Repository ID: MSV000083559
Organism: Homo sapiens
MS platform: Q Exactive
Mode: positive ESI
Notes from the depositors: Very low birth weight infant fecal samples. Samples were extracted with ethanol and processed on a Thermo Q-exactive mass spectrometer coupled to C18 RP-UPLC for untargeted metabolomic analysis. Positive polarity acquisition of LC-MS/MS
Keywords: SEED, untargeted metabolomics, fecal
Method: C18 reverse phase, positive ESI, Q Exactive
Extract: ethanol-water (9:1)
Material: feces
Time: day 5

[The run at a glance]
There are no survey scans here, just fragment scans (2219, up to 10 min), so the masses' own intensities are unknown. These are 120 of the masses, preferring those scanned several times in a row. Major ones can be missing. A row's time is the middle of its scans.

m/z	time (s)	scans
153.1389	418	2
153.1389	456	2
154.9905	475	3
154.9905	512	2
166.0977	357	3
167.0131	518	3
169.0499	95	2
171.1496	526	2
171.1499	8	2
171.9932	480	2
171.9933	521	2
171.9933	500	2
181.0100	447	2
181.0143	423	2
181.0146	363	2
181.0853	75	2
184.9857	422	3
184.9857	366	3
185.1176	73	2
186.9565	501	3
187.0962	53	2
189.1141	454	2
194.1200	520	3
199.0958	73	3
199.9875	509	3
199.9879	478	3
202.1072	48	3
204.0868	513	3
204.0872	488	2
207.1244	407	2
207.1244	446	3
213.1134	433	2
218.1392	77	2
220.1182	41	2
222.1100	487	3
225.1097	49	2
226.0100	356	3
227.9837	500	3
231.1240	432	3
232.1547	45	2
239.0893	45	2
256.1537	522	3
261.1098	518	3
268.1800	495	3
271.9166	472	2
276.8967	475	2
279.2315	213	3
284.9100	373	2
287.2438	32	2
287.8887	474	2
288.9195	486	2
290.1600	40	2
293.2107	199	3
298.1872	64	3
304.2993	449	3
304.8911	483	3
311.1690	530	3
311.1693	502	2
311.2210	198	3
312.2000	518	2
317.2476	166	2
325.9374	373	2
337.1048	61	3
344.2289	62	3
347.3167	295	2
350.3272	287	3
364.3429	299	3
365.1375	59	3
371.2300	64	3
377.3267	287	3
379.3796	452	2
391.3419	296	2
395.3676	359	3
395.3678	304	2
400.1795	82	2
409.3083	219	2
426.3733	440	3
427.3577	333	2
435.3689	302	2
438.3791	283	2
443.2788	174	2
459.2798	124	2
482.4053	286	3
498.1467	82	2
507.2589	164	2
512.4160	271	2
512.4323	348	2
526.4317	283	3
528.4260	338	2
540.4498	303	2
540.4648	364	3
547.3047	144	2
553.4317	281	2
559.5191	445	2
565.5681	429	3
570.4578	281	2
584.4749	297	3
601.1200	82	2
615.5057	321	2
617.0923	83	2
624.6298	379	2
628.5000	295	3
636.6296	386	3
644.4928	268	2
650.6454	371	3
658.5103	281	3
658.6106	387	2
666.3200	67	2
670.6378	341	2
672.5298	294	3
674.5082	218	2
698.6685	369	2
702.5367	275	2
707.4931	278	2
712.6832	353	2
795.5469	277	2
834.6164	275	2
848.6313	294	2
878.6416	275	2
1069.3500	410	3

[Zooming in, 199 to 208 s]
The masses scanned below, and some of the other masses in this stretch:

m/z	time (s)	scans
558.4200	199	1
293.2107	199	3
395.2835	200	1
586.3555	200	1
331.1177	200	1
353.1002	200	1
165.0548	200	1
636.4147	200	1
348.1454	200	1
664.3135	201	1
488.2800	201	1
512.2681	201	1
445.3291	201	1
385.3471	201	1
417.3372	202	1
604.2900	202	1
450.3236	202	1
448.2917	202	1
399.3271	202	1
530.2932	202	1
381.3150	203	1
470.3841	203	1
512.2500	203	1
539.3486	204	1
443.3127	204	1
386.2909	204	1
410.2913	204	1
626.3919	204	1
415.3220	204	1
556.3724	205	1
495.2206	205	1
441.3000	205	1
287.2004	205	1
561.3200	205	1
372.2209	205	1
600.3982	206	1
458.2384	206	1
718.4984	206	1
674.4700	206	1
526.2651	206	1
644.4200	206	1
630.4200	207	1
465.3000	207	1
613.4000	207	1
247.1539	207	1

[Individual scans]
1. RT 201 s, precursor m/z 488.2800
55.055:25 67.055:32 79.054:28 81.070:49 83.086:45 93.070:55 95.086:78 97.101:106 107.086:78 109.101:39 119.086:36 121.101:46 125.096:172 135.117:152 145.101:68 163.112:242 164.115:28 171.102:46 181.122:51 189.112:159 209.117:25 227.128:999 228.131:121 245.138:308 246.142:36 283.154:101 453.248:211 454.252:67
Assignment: Small ions: 145.101 C11H13+, 135.117 C10H15+, 107.086 C8H11+, 97.101 C7H13+, 95.086 C7H11+, 93.070 C7H9+.

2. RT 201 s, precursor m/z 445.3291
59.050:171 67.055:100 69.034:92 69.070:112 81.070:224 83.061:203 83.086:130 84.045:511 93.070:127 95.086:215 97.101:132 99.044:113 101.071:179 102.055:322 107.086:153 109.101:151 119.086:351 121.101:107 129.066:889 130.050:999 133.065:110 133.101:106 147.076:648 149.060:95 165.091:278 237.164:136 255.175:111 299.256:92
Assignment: Likely formula C23H44N2O6 ([M+H]+, ion C23H45N2O6+). Confidence 0.95. Likely class: Carboxylic acids and derivatives.
Fragment ions:
- m/z 237.164 C18H21+
- m/z 165.091 C10H13O2+
- m/z 149.060 C9H9O2+
- m/z 147.076 C5H11N2O3+
- m/z 133.101 C10H13+
- m/z 133.065 C9H9O+
- m/z 130.050 C5H8NO3+
- m/z 129.066 C5H9N2O2+
- m/z 121.101 C9H13+
- m/z 119.086 C9H11+
- m/z 109.101 C8H13+
- m/z 107.086 C8H11+
- m/z 102.055 C4H8NO2+
- m/z 101.071 C4H9N2O+
- m/z 99.044 C5H7O2+
- m/z 97.101 C7H13+
- m/z 95.086 C7H11+
- m/z 93.070 C7H9+
- m/z 84.045 C4H6NO+
- m/z 83.086 C6H11+
- m/z 83.061 C4H7N2+
- m/z 81.070 C6H9+
- m/z 69.070 C5H9+
- m/z 69.034 C4H5O+
- m/z 67.055 C5H7+
- m/z 59.050 C3H7O+

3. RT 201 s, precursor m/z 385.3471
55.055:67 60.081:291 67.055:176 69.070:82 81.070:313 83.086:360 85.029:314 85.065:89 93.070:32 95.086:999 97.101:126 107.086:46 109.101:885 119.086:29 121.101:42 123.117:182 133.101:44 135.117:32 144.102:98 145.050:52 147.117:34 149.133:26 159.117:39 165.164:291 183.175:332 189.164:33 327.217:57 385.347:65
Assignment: Ion formula probably C27H45O+. Confidence 0.76.
Fragment ions:
- m/z 385.347 precursor
- m/z 183.175 C12H23O+
- m/z 165.164 C12H21+
- m/z 133.101 C10H13+
- m/z 123.117 C9H15+
- m/z 121.101 C9H13+
- m/z 109.101 C8H13+
- m/z 107.086 C8H11+
- m/z 97.101 C7H13+
- m/z 95.086 C7H11+
- m/z 85.065 C5H9O+
- m/z 83.086 C6H11+
- m/z 81.070 C6H9+
- m/z 69.070 C5H9+
- m/z 67.055 C5H7+
- m/z 55.055 C4H7+

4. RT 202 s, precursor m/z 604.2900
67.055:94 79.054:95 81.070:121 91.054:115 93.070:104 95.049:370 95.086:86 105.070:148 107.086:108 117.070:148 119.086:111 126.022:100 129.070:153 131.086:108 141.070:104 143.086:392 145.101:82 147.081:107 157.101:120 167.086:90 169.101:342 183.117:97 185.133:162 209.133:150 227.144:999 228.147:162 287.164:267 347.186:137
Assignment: Small ions: 169.101 C13H13+, 157.101 C12H13+, 145.101 C11H13+, 143.086 C11H11+, 141.070 C11H9+, 131.086 C10H11+, 129.070 C10H9+, 119.086 C9H11+, 117.070 C9H9+, 107.086 C8H11+, 105.070 C8H9+, 95.086 C7H11+, 93.070 C7H9+, 91.054 C7H7+, 81.070 C6H9+, 79.054 C6H7+, 67.055 C5H7+. Ranked ion formulas (unconfirmed): C35H42NO8+, score 0.10.

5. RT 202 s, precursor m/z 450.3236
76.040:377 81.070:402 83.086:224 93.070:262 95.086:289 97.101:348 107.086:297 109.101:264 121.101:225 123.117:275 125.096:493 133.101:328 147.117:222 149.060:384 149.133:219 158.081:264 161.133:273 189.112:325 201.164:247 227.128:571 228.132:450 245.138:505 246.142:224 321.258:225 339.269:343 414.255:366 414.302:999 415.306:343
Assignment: [M+H]+ of C26H43NO5: Glycoursodeoxycholic acid, CC(CCC(=O)NCC(=O)O)C1CCC2C3C(O)CC4CC(O)CCC4(C)C3CCC12C, or an isomer much like it. Confidence 0.95. Likely class: Steroids and steroid derivatives.
Fragment ions:
- m/z 414.302 C26H40NO3+ (loss of 2 H2O)
- m/z 339.269 C24H35O+
- m/z 321.258 C24H33+
- m/z 245.138 C12H21O5+
- m/z 227.128 C12H19O4+
- m/z 201.164 C15H21+
- m/z 189.112 C9H17O4+
- m/z 161.133 C12H17+
- m/z 158.081 C7H12NO3+
- m/z 149.133 C11H17+
- m/z 149.060 C9H9O2+
- m/z 147.117 C11H15+
- m/z 133.101 C10H13+
- m/z 125.096 C8H13O+
- m/z 123.117 C9H15+
- m/z 121.101 C9H13+
- m/z 109.101 C8H13+
- m/z 107.086 C8H11+
- m/z 97.101 C7H13+
- m/z 95.086 C7H11+
- m/z 93.070 C7H9+
- m/z 83.086 C6H11+
- m/z 81.070 C6H9+
- m/z 76.040 C2H6NO2+

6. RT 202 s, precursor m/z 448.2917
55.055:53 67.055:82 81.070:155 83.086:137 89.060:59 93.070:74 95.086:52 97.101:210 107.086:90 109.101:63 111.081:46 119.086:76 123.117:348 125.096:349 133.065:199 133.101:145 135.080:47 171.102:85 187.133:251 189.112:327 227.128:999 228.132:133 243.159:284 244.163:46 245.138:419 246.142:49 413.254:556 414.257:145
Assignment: Ion formula probably C22H42NO8+.
Fragment ions:
- m/z 413.254 C22H37O7+ (loss of H2O + NH3)
- m/z 245.138 C12H21O5+
- m/z 243.159 C13H23O4+
- m/z 227.128 C12H19O4+
- m/z 189.112 C9H17O4+
- m/z 187.133 C10H19O3+
- m/z 171.102 C9H15O3+
- m/z 135.080 C9H11O+
- m/z 133.101 C10H13+
- m/z 133.065 C9H9O+
- m/z 125.096 C8H13O+
- m/z 123.117 C9H15+
- m/z 119.086 C9H11+
- m/z 111.081 C7H11O+
- m/z 109.101 C8H13+
- m/z 107.086 C8H11+
- m/z 97.101 C7H13+
- m/z 95.086 C7H11+
- m/z 93.070 C7H9+
- m/z 89.060 C4H9O2+
- m/z 83.086 C6H11+
- m/z 81.070 C6H9+
- m/z 67.055 C5H7+
- m/z 55.055 C4H7+

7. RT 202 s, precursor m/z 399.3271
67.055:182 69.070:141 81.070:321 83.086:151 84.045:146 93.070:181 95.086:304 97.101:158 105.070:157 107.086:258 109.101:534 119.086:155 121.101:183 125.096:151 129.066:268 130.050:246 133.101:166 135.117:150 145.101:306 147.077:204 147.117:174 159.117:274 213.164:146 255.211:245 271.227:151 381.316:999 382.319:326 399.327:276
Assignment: The ion is C27H43O2+. Confidence 1.00. Likely class: Steroids and steroid derivatives.
Fragment ions:
- m/z 399.327 precursor
- m/z 381.316 C27H41O+ (loss of H2O)
- m/z 255.211 C19H27+
- m/z 213.164 C16H21+
- m/z 159.117 C12H15+
- m/z 147.117 C11H15+
- m/z 145.101 C11H13+
- m/z 135.117 C10H15+
- m/z 133.101 C10H13+
- m/z 125.096 C8H13O+
- m/z 121.101 C9H13+
- m/z 119.086 C9H11+
- m/z 109.101 C8H13+
- m/z 107.086 C8H11+
- m/z 105.070 C8H9+
- m/z 97.101 C7H13+
- m/z 95.086 C7H11+
- m/z 93.070 C7H9+
- m/z 83.086 C6H11+
- m/z 81.070 C6H9+
- m/z 69.070 C5H9+
- m/z 67.055 C5H7+

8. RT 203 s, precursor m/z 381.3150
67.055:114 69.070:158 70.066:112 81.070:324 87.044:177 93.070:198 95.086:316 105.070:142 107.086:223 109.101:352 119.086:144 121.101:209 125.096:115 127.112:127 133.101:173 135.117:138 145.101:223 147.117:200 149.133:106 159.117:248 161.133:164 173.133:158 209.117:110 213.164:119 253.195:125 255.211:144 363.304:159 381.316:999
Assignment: Mass differences fit H2O to 363.304. Small ions: 173.133 C13H17+, 161.133 C12H17+, 159.117 C12H15+, 149.133 C11H17+, 147.117 C11H15+, 145.101 C11H13+, 135.117 C10H15+, 133.101 C10H13+, 121.101 C9H13+, 119.086 C9H11+, 109.101 C8H13+, 107.086 C8H11+, 105.070 C8H9+, 95.086 C7H11+, 93.070 C7H9+, 87.044 C4H7O2+, 81.070 C6H9+, 70.066 C4H8N+, 69.070 C5H9+, 67.055 C5H7+. Commonly read as 70.066 (proline immonium), though other structures fit.

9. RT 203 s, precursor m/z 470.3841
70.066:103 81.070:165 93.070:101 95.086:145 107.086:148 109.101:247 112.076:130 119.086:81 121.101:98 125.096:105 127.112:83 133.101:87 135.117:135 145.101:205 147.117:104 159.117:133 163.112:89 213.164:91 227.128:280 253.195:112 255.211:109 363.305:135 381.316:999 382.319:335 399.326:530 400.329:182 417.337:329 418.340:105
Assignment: Likely formula C27H48O5 ([M+NH4]+, ion C27H52NO5+). Confidence 0.97. Likely class: Steroids and steroid derivatives.
Ranked candidates for C27H48O5 [M+NH4]+:
- 5beta-Bufol, CC(CCCC(C)(O)CO)C1CCC2C3C(O)CC4CC(O)CCC4(C)C3CC(O)C12C (0.14)
- 5b-Cholestane-3a,7a,12a,24,25-pentol, CC(CCC(O)C(C)(C)O)C1CCC2C3C(O)CC4CC(O)CCC4(C)C3CC(O)C12C (0.08)
- 5b-Cholestane-3a,7a,12a,23R,25-pentol, CC(CC(O)CC(C)(C)O)C1CCC2C3C(O)CC4CC(O)CCC4(C)C3CC(O)C12C (0.05)
- 5beta-cholestane-3alpha,7alpha,12alpha,24,26-pentol, CC(CO)C(O)CCC(C)C1CCC2C3C(O)CC4CC(O)CCC4(C)C3CC(O)C12C (0.04)
- other (0.69)
Fragment ions:
- m/z 417.337 C27H45O3+ (loss of 2 H2O + NH3)
- m/z 399.326 C27H43O2+
- m/z 381.316 C27H41O+
- m/z 255.211 C19H27+
- m/z 253.195 C19H25+
- m/z 227.128 C12H19O4+
- m/z 213.164 C16H21+
- m/z 163.112 C11H15O+
- m/z 159.117 C12H15+
- m/z 147.117 C11H15+
- m/z 145.101 C11H13+
- m/z 135.117 C10H15+
- m/z 133.101 C10H13+
- m/z 127.112 C8H15O+
- m/z 125.096 C8H13O+
- m/z 121.101 C9H13+
- m/z 119.086 C9H11+
- m/z 109.101 C8H13+
- m/z 107.086 C8H11+
- m/z 95.086 C7H11+
- m/z 93.070 C7H9+
- m/z 81.070 C6H9+

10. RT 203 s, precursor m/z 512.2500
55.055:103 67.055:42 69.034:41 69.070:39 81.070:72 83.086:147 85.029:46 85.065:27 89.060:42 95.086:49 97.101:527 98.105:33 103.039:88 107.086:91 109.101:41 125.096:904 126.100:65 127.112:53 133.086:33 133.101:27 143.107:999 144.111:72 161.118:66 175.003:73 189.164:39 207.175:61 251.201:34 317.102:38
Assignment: Small ions: 107.086 C8H11+, 103.039 C4H7O3+, 97.101 C7H13+, 83.086 C6H11+, 81.070 C6H9+, 55.055 C4H7+. Ranked ion formulas (unconfirmed): C25H38NO10+, score 0.38.

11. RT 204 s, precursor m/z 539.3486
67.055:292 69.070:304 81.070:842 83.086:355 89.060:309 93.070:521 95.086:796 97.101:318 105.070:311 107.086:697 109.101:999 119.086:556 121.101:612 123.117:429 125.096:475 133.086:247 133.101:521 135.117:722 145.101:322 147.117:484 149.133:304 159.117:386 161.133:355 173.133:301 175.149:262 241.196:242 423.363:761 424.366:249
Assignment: Ion formula probably C30H52O6P+. Confidence 0.53.
Fragment ions:
- m/z 241.196 C18H25+
- m/z 175.149 C13H19+
- m/z 173.133 C13H17+
- m/z 161.133 C12H17+
- m/z 159.117 C12H15+
- m/z 149.133 C11H17+
- m/z 147.117 C11H15+
- m/z 145.101 C11H13+
- m/z 135.117 C10H15+
- m/z 133.101 C10H13+
- m/z 125.096 C8H13O+
- m/z 123.117 C9H15+
- m/z 121.101 C9H13+
- m/z 119.086 C9H11+
- m/z 109.101 C8H13+
- m/z 107.086 C8H11+
- m/z 105.070 C8H9+
- m/z 97.101 C7H13+
- m/z 95.086 C7H11+
- m/z 93.070 C7H9+
- m/z 83.086 C6H11+
- m/z 81.070 C6H9+
- m/z 69.070 C5H9+
- m/z 67.055 C5H7+

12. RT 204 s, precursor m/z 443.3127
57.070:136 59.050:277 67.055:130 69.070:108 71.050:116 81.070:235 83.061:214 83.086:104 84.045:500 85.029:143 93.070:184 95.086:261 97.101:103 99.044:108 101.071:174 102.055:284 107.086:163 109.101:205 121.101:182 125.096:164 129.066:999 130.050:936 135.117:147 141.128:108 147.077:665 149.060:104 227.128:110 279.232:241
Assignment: Likely formula C23H42N2O6 ([M+H]+, ion C23H43N2O6+). Confidence 0.90. Likely class: Carboxylic acids and derivatives.
Fragment ions:
- m/z 279.232 C18H31O2+
- m/z 227.128 C12H19O4+
- m/z 149.060 C9H9O2+
- m/z 147.077 C5H11N2O3+
- m/z 141.128 C9H17O+
- m/z 135.117 C10H15+
- m/z 130.050 C5H8NO3+
- m/z 129.066 C5H9N2O2+
- m/z 125.096 C8H13O+
- m/z 121.101 C9H13+
- m/z 109.101 C8H13+
- m/z 107.086 C8H11+
- m/z 102.055 C4H8NO2+
- m/z 101.071 C4H9N2O+
- m/z 99.044 C5H7O2+
- m/z 97.101 C7H13+
- m/z 95.086 C7H11+
- m/z 93.070 C7H9+
- m/z 85.029 C4H5O2+
- m/z 84.045 C4H6NO+
- m/z 83.086 C6H11+
- m/z 83.061 C4H7N2+
- m/z 81.070 C6H9+
- m/z 71.050 C4H7O+
- m/z 69.070 C5H9+
- m/z 67.055 C5H7+
- m/z 59.050 C3H7O+
- m/z 57.070 C4H9+

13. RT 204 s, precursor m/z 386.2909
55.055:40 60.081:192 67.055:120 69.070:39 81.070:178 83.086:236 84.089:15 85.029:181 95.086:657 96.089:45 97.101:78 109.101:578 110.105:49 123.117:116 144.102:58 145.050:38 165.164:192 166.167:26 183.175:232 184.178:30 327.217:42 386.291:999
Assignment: Likely formula C21H39NO5 ([M+H]+, ion C21H40NO5+). Confidence 0.84.
Fragment ions:
- m/z 386.291 precursor
- m/z 327.217 C18H31O5+ (loss of C3H9N)
- m/z 183.175 C12H23O+
- m/z 165.164 C12H21+
- m/z 145.050 C6H9O4+
- m/z 144.102 C7H14NO2+
- m/z 123.117 C9H15+
- m/z 109.101 C8H13+
- m/z 97.101 C7H13+
- m/z 95.086 C7H11+
- m/z 85.029 C4H5O2+
- m/z 83.086 C6H11+
- m/z 81.070 C6H9+
- m/z 69.070 C5H9+
- m/z 67.055 C5H7+
- m/z 60.081 C3H10N+
- m/z 55.055 C4H7+

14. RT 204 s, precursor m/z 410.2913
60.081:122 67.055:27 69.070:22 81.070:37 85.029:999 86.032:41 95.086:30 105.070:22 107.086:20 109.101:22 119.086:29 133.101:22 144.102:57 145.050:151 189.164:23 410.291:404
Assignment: Fragments are those of a acylcarnitine. Mass fits CAR 16:3;O, C23H39NO5, as [M+H]+.
Fragment ions:
- m/z 410.291 precursor
- m/z 145.050 C6H9O4+
- m/z 144.102 C7H14NO2+
- m/z 85.029 C4H5O2+
- m/z 60.081 C3H10N+

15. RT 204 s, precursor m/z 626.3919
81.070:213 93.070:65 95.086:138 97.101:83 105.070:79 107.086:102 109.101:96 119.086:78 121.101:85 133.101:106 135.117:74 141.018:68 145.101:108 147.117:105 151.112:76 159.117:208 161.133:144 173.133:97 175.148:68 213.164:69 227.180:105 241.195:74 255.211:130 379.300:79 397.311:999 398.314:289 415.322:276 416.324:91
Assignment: Likely formula C33H52O10 ([M+NH4]+, ion C33H56NO10+). Confidence 0.94. Likely class: Steroids and steroid derivatives.
Fragment ions:
- m/z 415.322 C27H43O3+
- m/z 397.311 C27H41O2+
- m/z 255.211 C19H27+
- m/z 241.195 C18H25+
- m/z 227.180 C17H23+
- m/z 213.164 C16H21+
- m/z 175.148 C13H19+
- m/z 173.133 C13H17+
- m/z 161.133 C12H17+
- m/z 159.117 C12H15+
- m/z 151.112 C10H15O+
- m/z 147.117 C11H15+
- m/z 145.101 C11H13+
- m/z 141.018 C6H5O4+
- m/z 135.117 C10H15+
- m/z 133.101 C10H13+
- m/z 121.101 C9H13+
- m/z 119.086 C9H11+
- m/z 109.101 C8H13+
- m/z 107.086 C8H11+
- m/z 105.070 C8H9+
- m/z 97.101 C7H13+
- m/z 95.086 C7H11+
- m/z 93.070 C7H9+
- m/z 81.070 C6H9+

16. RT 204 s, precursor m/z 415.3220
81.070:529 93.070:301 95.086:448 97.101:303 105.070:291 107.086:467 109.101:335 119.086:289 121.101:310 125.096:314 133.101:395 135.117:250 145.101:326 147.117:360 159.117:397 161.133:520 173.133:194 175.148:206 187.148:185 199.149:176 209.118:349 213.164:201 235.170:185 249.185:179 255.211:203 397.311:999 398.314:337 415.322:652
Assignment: Level 3: related to the [M+H-2H2O]+ ion of Muricholic acid, CC(CCC(=O)O)C1CCC2C3C(O)C(O)C4CC(O)CCC4(C)C3CCC12C, with +C3H6 (+42.0470 Da). That gives C27H43O3+. The link is tentative.
Fragment ions:
- m/z 415.322 precursor
- m/z 397.311 C27H41O2+ (loss of H2O)
- m/z 255.211 C19H27+
- m/z 249.185 C16H25O2+
- m/z 235.170 C15H23O2+
- m/z 213.164 C16H21+
- m/z 199.149 C15H19+
- m/z 187.148 C14H19+
- m/z 175.148 C13H19+
- m/z 173.133 C13H17+
- m/z 161.133 C12H17+
- m/z 159.117 C12H15+
- m/z 147.117 C11H15+
- m/z 145.101 C11H13+
- m/z 135.117 C10H15+
- m/z 133.101 C10H13+
- m/z 121.101 C9H13+
- m/z 119.086 C9H11+
- m/z 109.101 C8H13+
- m/z 107.086 C8H11+
- m/z 105.070 C8H9+
- m/z 97.101 C7H13+
- m/z 95.086 C7H11+
- m/z 93.070 C7H9+
- m/z 81.070 C6H9+

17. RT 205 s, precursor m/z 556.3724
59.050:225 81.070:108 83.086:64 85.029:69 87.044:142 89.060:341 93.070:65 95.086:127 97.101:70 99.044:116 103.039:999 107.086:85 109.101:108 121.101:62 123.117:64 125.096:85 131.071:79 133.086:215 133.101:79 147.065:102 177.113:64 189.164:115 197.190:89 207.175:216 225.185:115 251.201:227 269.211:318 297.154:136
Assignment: Small ions: 133.101 C10H13+, 123.117 C9H15+, 121.101 C9H13+, 109.101 C8H13+, 107.086 C8H11+, 103.039 C4H7O3+, 97.101 C7H13+, 95.086 C7H11+, 93.070 C7H9+, 89.060 C4H9O2+, 87.044 C4H7O2+, 85.029 C4H5O2+, 83.086 C6H11+, 81.070 C6H9+, 59.050 C3H7O+. Commonly read as 89.060 (polyethylene glycol unit), though other structures fit.

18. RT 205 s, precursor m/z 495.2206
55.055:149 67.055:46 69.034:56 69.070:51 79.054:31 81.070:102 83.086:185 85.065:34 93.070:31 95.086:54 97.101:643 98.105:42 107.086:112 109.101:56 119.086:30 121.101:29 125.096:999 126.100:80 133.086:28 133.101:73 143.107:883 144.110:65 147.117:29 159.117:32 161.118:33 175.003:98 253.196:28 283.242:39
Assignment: Small ions: 133.101 C10H13+, 109.101 C8H13+, 107.086 C8H11+, 97.101 C7H13+, 95.086 C7H11+, 83.086 C6H11+, 81.070 C6H9+, 69.070 C5H9+, 69.034 C4H5O+, 55.055 C4H7+. Ranked ion formulas (unconfirmed): C25H35O10+, score 0.17; C20H35N2O12+, score 0.14.

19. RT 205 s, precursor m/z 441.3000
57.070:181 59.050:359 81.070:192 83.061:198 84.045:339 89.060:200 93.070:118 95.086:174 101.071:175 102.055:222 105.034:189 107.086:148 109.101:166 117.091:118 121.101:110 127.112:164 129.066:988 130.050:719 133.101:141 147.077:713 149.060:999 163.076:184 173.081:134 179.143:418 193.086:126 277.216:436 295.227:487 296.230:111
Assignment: Small ions: 147.077 C5H11N2O3+, 133.101 C10H13+, 130.050 C5H8NO3+, 129.066 C5H9N2O2+, 121.101 C9H13+, 109.101 C8H13+, 107.086 C8H11+, 102.055 C4H8NO2+, 101.071 C4H9N2O+, 95.086 C7H11+, 93.070 C7H9+, 89.060 C4H9O2+, 84.045 C4H6NO+, 83.061 C4H7N2+, 81.070 C6H9+, 59.050 C3H7O+, 57.070 C4H9+. Commonly read as 89.060 (polyethylene glycol unit), 84.045 (glutamate or glutamine fragment), though other structures fit.

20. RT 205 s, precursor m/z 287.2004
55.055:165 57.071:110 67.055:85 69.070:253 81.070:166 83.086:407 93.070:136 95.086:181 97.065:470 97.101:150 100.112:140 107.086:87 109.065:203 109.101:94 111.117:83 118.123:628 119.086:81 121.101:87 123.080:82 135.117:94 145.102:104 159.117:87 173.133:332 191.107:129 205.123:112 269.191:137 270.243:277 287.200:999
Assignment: Ion formula probably C19H27O2+. Confidence 0.72.
Fragment ions:
- m/z 287.200 precursor
- m/z 269.191 C19H25O+ (loss of H2O)
- m/z 205.123 C13H17O2+ (loss of C6H10)
- m/z 191.107 C12H15O2+ (loss of C7H12)
- m/z 173.133 C13H17+
- m/z 159.117 C12H15+
- m/z 145.102 C11H13+
- m/z 135.117 C10H15+
- m/z 123.080 C8H11O+
- m/z 121.101 C9H13+
- m/z 119.086 C9H11+
- m/z 111.117 C8H15+
- m/z 109.101 C8H13+
- m/z 109.065 C7H9O+
- m/z 107.086 C8H11+
- m/z 97.101 C7H13+
- m/z 97.065 C6H9O+
- m/z 95.086 C7H11+
- m/z 93.070 C7H9+
- m/z 83.086 C6H11+
- m/z 81.070 C6H9+
- m/z 69.070 C5H9+
- m/z 67.055 C5H7+
- m/z 57.071 C4H9+
- m/z 55.055 C4H7+

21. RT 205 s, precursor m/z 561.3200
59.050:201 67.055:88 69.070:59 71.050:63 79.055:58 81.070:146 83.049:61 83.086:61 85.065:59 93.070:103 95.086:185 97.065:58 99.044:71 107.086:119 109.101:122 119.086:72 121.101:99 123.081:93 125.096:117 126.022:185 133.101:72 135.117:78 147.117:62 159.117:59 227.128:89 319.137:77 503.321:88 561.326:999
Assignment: Small ions: 159.117 C12H15+, 147.117 C11H15+, 135.117 C10H15+, 133.101 C10H13+, 125.096 C8H13O+, 121.101 C9H13+, 119.086 C9H11+, 109.101 C8H13+, 107.086 C8H11+, 95.086 C7H11+, 93.070 C7H9+, 83.086 C6H11+, 81.070 C6H9+, 79.055 C6H7+, 71.050 C4H7O+, 69.070 C5H9+, 67.055 C5H7+, 59.050 C3H7O+. Ranked ion formulas (unconfirmed): C28H50O9P+, score 0.23.

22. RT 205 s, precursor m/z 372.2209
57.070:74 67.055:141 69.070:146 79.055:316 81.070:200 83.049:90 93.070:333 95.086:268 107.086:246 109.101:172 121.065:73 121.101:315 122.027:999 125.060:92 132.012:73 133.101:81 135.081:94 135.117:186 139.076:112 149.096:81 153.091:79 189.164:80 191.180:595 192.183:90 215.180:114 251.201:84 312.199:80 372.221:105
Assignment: Likely formula C19H33NO4S ([M+H]+, ion C19H34NO4S+). Confidence 0.84.
Fragment ions:
- m/z 372.221 precursor
- m/z 312.199 C17H30NO2S+ (loss of C2H4O2)
- m/z 251.201 C16H27O2+
- m/z 215.180 C16H23+
- m/z 191.180 C14H23+
- m/z 189.164 C14H21+
- m/z 153.091 C9H13O2+
- m/z 149.096 C10H13O+
- m/z 139.076 C8H11O2+
- m/z 135.117 C10H15+
- m/z 135.081 C9H11O+
- m/z 133.101 C10H13+
- m/z 132.012 C4H6NO2S+
- m/z 125.060 C7H9O2+
- m/z 122.027 C3H8NO2S+
- m/z 121.101 C9H13+
- m/z 121.065 C8H9O+
- m/z 109.101 C8H13+
- m/z 107.086 C8H11+
- m/z 95.086 C7H11+
- m/z 93.070 C7H9+
- m/z 83.049 C5H7O+
- m/z 81.070 C6H9+
- m/z 79.055 C6H7+
- m/z 69.070 C5H9+
- m/z 67.055 C5H7+
- m/z 57.070 C4H9+

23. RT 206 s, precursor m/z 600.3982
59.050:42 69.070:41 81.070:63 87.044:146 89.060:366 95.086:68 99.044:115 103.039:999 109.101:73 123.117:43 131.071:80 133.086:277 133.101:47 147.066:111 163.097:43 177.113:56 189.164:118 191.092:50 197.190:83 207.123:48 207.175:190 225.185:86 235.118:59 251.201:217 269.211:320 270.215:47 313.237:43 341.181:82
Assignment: Small ions: 109.101 C8H13+, 103.039 C4H7O3+, 95.086 C7H11+, 89.060 C4H9O2+, 87.044 C4H7O2+, 81.070 C6H9+. Commonly read as 89.060 (polyethylene glycol unit), though other structures fit.

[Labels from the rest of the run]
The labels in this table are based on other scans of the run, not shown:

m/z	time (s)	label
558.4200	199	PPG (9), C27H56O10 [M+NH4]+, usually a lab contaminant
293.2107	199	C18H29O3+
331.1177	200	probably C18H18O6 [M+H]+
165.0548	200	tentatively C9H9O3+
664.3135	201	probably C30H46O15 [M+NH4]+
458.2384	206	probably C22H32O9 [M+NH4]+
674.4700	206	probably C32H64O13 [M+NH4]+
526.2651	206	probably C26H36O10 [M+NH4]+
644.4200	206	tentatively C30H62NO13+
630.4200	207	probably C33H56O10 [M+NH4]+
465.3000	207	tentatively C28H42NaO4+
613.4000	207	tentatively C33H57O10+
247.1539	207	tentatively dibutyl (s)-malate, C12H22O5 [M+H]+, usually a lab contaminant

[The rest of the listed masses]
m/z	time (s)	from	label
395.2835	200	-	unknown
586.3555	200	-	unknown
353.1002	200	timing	probably [M+Na]+ of the molecule that gives 331.1177 (C18H18O6)
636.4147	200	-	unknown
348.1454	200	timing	probably [M+NH4]+ of the molecule that gives 331.1177 (C18H18O6)
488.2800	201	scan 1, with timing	probably [M+K]+ of the molecule that gives 450.3236 (Glycoursodeoxycholic acid or an isomer)
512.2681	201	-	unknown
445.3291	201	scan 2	probably C23H44N2O6 [M+H]+
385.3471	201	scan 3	tentatively C27H45O+
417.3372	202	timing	probably [M+H-2H2O]+ of the molecule that gives 470.3841 (C27H48O5)
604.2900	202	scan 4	unknown
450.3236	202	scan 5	Glycoursodeoxycholic acid or an isomer, C26H43NO5 [M+H]+
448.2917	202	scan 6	tentatively C22H42NO8+
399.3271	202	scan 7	C27H43O2+
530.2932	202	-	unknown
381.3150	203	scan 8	unknown
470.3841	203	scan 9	probably C27H48O5 [M+NH4]+
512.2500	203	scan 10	unknown
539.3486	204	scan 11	tentatively C30H52O6P+
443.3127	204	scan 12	probably C23H42N2O6 [M+H]+
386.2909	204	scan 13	probably C21H39NO5 [M+H]+
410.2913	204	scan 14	CAR 16:3;O, C23H39NO5 [M+H]+
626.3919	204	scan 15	probably C33H52O10 [M+NH4]+
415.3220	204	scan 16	C27H43O3+
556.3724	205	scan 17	unknown
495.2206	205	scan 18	unknown
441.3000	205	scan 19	unknown
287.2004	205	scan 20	tentatively C19H27O2+
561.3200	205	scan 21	unknown
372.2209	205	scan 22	probably C19H33NO4S [M+H]+
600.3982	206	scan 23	unknown
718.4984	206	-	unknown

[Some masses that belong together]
- At 200 s, 3 masses probably come from one molecule, C18H18O6: 331.1177 [M+H]+, 353.1002 [M+Na]+ and 348.1454 [M+NH4]+.
- At 202 s, 2 masses probably come from one molecule, Glycoursodeoxycholic acid or an isomer (C26H43NO5): 450.3236 [M+H]+ and 488.2800 [M+K]+.
- At 203 s, 2 masses probably come from one molecule, C27H48O5: 470.3841 [M+NH4]+ and 417.3372 [M+H-2H2O]+.